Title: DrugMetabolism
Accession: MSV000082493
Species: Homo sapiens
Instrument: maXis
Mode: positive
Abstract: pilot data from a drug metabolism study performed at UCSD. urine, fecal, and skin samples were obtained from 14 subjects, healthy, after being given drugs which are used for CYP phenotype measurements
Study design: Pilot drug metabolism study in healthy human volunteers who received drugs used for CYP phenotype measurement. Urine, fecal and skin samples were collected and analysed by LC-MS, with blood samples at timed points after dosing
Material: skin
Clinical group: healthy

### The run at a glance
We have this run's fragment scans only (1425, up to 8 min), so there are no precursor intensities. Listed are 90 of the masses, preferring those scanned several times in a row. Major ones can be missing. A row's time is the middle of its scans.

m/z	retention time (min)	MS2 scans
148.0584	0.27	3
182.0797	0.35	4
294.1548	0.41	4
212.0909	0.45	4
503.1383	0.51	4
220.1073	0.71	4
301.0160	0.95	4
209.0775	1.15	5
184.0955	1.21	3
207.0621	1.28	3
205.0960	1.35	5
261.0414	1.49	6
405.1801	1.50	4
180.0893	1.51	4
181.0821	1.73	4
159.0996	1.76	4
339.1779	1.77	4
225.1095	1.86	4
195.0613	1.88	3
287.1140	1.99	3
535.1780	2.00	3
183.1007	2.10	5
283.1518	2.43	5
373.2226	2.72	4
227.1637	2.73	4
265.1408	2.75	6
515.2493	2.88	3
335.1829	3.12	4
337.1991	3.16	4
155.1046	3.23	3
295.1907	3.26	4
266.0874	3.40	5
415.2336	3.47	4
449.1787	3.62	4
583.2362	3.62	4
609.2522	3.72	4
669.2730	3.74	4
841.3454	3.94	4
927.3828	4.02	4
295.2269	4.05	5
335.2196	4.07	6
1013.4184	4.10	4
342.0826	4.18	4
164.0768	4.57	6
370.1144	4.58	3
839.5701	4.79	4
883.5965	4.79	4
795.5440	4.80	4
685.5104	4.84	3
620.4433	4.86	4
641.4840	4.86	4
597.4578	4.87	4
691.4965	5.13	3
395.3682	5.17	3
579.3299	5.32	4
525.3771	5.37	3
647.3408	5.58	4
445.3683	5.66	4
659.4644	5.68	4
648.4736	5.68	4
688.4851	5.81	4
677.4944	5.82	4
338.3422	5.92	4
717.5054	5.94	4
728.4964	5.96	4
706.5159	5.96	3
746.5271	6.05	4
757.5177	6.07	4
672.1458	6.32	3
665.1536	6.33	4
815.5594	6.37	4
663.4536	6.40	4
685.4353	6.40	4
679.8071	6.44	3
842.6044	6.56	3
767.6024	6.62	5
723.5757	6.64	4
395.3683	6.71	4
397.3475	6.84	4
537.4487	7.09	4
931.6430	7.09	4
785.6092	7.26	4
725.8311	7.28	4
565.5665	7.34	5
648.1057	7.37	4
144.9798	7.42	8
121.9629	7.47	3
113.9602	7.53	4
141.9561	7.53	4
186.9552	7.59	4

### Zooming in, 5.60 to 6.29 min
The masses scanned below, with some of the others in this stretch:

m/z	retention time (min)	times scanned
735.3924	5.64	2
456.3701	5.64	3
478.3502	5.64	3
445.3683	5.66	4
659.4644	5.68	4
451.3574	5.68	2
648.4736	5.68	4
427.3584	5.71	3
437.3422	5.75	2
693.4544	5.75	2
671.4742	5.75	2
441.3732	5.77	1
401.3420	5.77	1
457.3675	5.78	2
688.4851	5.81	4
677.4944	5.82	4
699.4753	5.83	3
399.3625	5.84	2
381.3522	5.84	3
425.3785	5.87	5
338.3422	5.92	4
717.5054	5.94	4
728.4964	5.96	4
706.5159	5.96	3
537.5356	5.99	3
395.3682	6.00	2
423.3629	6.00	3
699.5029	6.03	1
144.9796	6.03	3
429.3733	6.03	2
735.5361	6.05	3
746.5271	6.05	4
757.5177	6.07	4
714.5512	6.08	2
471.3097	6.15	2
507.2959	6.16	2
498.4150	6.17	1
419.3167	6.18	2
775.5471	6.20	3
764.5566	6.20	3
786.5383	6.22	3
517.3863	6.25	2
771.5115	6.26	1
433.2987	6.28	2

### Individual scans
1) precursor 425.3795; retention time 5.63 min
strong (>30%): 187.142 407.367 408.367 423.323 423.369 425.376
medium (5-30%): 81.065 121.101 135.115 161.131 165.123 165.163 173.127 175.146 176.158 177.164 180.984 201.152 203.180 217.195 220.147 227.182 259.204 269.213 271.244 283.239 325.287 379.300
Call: Best ion formula, uncertain: C30H49O+.

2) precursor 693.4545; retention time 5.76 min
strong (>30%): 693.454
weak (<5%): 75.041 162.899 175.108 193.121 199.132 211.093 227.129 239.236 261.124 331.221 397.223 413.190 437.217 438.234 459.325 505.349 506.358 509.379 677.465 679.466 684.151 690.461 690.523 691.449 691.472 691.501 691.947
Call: Ion formula C37H66NaO10+; adduct and structure open. This ion alone may not settle the call.

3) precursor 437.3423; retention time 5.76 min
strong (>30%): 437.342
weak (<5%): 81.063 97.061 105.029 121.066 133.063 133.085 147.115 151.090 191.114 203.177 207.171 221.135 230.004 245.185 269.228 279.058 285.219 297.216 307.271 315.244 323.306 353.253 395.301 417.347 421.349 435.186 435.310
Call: Best ion formula, uncertain: C30H45O2+. A better scan would help confirm this.

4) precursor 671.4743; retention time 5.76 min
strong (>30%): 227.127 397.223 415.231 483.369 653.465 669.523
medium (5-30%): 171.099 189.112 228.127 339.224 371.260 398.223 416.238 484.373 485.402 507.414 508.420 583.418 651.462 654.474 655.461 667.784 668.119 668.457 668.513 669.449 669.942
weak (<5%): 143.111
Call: Ion formula C37H67O10+; adduct and structure open. Confidence 0.97. Class: Glycerolipids. A better scan would help confirm this.
Peak assignments:
- 653.465 C37H65O9+ loss of H2O
- 583.418 C33H59O8+ loss of C4H8O2
- 507.414 C35H55O2+
- 483.369 C28H51O6+ loss of C9H16O4
- 415.231 C21H35O8+
- 397.223 C21H33O7+
- 227.127 C12H19O4+
- 189.112 C9H17O4+
- 171.099 C9H15O3+

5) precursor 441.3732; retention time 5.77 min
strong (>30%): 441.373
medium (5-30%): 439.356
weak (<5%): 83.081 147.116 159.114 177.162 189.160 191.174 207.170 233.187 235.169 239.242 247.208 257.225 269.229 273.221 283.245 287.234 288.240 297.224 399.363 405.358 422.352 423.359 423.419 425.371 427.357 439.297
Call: Best ion formula, uncertain: C30H49O2+.

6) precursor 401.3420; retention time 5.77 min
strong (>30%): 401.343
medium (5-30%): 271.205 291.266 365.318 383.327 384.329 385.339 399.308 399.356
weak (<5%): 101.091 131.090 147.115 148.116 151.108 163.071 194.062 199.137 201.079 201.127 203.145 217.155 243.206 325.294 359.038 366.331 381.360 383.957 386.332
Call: Best ion formula, uncertain: C27H45O2+.

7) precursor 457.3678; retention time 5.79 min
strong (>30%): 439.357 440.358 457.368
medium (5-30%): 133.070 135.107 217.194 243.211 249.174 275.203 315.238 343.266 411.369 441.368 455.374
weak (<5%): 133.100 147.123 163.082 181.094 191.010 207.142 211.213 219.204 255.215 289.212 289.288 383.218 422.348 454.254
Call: Ion C30H49O3+, likely [M+H]+ of C30H48O3; structure open. Confidence 0.82.
Peak assignments:
- 457.368 precursor
- 439.357 C30H47O2+ loss of H2O
- 243.211 C18H27+
- 217.194 C16H25+
- 133.100 C10H13+

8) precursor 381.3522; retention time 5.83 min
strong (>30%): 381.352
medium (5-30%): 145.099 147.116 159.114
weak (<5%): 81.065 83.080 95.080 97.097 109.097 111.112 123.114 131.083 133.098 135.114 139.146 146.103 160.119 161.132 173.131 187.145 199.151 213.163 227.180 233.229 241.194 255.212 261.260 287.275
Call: Best ion formula, uncertain: C28H45+. A better scan would help confirm this.

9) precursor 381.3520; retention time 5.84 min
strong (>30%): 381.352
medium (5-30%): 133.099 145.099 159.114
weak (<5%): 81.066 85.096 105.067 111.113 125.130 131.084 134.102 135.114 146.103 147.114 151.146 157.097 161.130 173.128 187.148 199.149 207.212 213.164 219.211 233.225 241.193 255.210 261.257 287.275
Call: Ion formula C28H45+; adduct and structure open. Confidence 0.97. Class: Steroids and steroid derivatives.
Peak assignments:
- 381.352 precursor
- 287.275 C21H35+ loss of C7H10
- 261.257 C19H33+ loss of C9H12
- 255.210 C19H27+ loss of C9H18
- 241.193 C18H25+ loss of C10H20
- 233.225 C17H29+ loss of C11H16
- 219.211 C16H27+ loss of C12H18
- 213.164 C16H21+ loss of C12H24
- 199.149 C15H19+ loss of C13H26
- 187.148 C14H19+ loss of C14H26
- 161.130 C12H17+
- 159.114 C12H15+
- 151.146 C11H19+
- 133.099 C10H13+
- 131.084 C10H11+

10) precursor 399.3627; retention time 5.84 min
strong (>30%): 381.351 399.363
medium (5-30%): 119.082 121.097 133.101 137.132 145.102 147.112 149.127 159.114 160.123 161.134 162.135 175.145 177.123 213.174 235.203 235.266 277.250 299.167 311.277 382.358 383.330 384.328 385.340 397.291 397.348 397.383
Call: Best ion formula, uncertain: C28H47O+.

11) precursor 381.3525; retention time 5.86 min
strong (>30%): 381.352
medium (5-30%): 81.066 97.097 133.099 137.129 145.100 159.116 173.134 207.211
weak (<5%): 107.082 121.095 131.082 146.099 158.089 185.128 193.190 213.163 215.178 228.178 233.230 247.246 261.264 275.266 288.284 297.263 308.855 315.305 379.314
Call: Best ion formula, uncertain: C28H45+. A better scan would help confirm this.

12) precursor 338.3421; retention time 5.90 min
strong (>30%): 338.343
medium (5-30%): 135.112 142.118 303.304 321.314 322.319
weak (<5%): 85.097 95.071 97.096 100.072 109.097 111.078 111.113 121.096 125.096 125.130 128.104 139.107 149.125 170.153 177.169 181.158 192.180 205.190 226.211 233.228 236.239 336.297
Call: Probably FA 22:1 amide, C22H43NO, as [M+H]+.

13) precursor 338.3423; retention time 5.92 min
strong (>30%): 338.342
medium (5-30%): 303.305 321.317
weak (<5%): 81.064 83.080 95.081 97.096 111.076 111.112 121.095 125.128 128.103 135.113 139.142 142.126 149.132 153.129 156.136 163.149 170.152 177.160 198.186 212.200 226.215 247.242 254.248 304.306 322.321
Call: Probably FA 22:1 amide, C22H43NO, as [M+H]+. Confidence 0.89.
Peak assignments:
- 338.342 precursor
- 321.317 C22H41O+ loss of NH3
- 303.305 C22H39+ loss of H2O + NH3
- 254.248 C16H32NO+ loss of C6H12
- 226.215 C14H28NO+ loss of C8H16
- 212.200 C13H26NO+ loss of C9H18
- 198.186 C12H24NO+ loss of C10H20
- 170.152 C10H20NO+ loss of C12H24
- 163.149 C12H19+
- 149.132 C11H17+

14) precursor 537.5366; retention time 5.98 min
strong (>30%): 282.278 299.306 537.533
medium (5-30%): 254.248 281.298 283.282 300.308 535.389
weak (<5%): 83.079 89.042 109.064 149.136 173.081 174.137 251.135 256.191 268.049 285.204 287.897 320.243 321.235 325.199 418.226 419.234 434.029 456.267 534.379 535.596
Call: Tentatively N-[2-(hexadecanoylamino)ethyl]hexadecanamide, CCCCCCCCCCCCCCCC(=O)NCCNC(=O)CCCCCCCCCCCCCCC or a related isomer (C34H68N2O2, [M+H]+). Confidence 0.62. Class: Fatty Acyls. A better scan would help confirm this.
Peak assignments:
- 537.533 precursor
- 299.306 C18H39N2O+
- 282.278 C18H36NO+
- 254.248 C16H32NO+

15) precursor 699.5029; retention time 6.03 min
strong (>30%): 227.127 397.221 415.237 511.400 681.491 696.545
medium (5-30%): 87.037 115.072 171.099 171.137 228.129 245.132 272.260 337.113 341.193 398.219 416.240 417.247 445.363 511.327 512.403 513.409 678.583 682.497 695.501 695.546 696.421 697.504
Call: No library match. Formula candidates: C40H67N4O6+ 0.12. Neutral losses: H2O to 681.491.

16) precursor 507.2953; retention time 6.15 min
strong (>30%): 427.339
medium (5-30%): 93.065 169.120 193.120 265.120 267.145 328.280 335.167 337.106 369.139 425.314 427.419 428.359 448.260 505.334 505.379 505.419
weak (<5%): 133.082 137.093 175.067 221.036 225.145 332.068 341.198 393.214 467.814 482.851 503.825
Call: Tentatively CCCCCCCCCCCCCCCOCCOCCOCCOCCOS(=O)(=O)O or a related isomer (C23H48O8S, [M+Na]+). Confidence 0.62. Class: Organic sulfuric acids and derivatives. A better scan would help confirm this.
Peak assignments:
- 427.339 C23H48NaO5+ loss of SO3
- 341.198 C15H33O6S+ loss of C8H15NaO2
- 335.167 C13H28NaO8+ loss of C10H20S
- 267.145 C11H23O7+
- 225.145 C11H22NaO3+
- 137.093 C7H14NaO+

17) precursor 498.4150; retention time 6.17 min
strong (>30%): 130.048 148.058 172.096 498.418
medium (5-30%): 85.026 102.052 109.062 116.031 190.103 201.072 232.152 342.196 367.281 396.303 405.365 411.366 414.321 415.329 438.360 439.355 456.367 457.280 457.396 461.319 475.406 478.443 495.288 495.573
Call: Best ion formula, uncertain: C29H56NO5+. Confidence 0.83.
Peak assignments:
- 498.418 precursor
- 456.367 C26H50NO5+ loss of C3H6
- 438.360 C26H48NO4+ loss of C3H8O
- 414.321 C23H44NO5+ loss of C6H12
- 367.281 C22H39O4+ loss of C7H17NO
- 232.152 C11H22NO4+
- 172.096 C8H14NO3+
- 130.048 C5H8NO3+
- 85.026 C4H5O2+

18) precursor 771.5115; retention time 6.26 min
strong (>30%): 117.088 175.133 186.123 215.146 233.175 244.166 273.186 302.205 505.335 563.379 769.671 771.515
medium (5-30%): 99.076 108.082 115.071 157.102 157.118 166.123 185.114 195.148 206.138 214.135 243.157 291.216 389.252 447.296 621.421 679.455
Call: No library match. Formula: undetermined. By mass alone: 166.123 C10H16NO+.

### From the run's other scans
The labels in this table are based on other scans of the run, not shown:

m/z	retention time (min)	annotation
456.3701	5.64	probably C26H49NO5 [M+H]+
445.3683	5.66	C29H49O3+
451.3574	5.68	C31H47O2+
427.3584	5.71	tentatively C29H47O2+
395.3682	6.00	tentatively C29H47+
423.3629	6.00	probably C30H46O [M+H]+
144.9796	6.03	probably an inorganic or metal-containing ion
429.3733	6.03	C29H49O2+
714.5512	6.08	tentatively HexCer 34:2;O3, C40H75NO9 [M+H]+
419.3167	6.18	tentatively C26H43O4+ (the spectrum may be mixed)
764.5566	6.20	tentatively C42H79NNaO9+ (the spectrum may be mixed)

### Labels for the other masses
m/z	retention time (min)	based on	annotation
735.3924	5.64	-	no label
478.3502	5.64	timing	probably [M+Na]+ of the molecule that gives 456.3701 (C26H49NO5)
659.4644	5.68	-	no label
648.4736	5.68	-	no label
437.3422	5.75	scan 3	tentatively C30H45O2+
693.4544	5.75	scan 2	probably C37H66NaO10+
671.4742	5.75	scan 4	probably C37H67O10+
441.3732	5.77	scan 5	tentatively C30H49O2+
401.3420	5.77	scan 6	tentatively C27H45O2+
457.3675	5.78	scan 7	probably C30H48O3 [M+H]+
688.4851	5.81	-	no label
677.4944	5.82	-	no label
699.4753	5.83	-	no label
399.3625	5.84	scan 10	tentatively C28H47O+
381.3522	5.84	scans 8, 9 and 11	tentatively C28H45+
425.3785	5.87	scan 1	tentatively C30H49O+
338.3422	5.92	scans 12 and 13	likely FA 22:1 amide, C22H43NO [M+H]+, usually a lab contaminant
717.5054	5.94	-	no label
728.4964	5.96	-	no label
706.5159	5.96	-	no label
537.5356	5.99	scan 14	tentatively N-[2-(hexadecanoylamino)ethyl]hexadecanamide or an isomer, C34H68N2O2 [M+H]+, usually a lab contaminant
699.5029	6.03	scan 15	no label
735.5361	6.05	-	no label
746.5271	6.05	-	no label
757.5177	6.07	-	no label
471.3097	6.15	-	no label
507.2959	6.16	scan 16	tentatively CCCCCCCCCCCCCCCOCCOCCOCCOCCOS(=O)(=O)O or an isomer, C23H48O8S [M+Na]+, usually a lab contaminant
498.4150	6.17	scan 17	tentatively C29H56NO5+
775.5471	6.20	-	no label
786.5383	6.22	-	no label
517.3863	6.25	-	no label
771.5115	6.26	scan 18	no label
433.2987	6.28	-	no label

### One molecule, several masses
- At 5.64 min, 2 masses probably come from one molecule, C26H49NO5: 456.3701 [M+H]+ and 478.3502 [M+Na]+.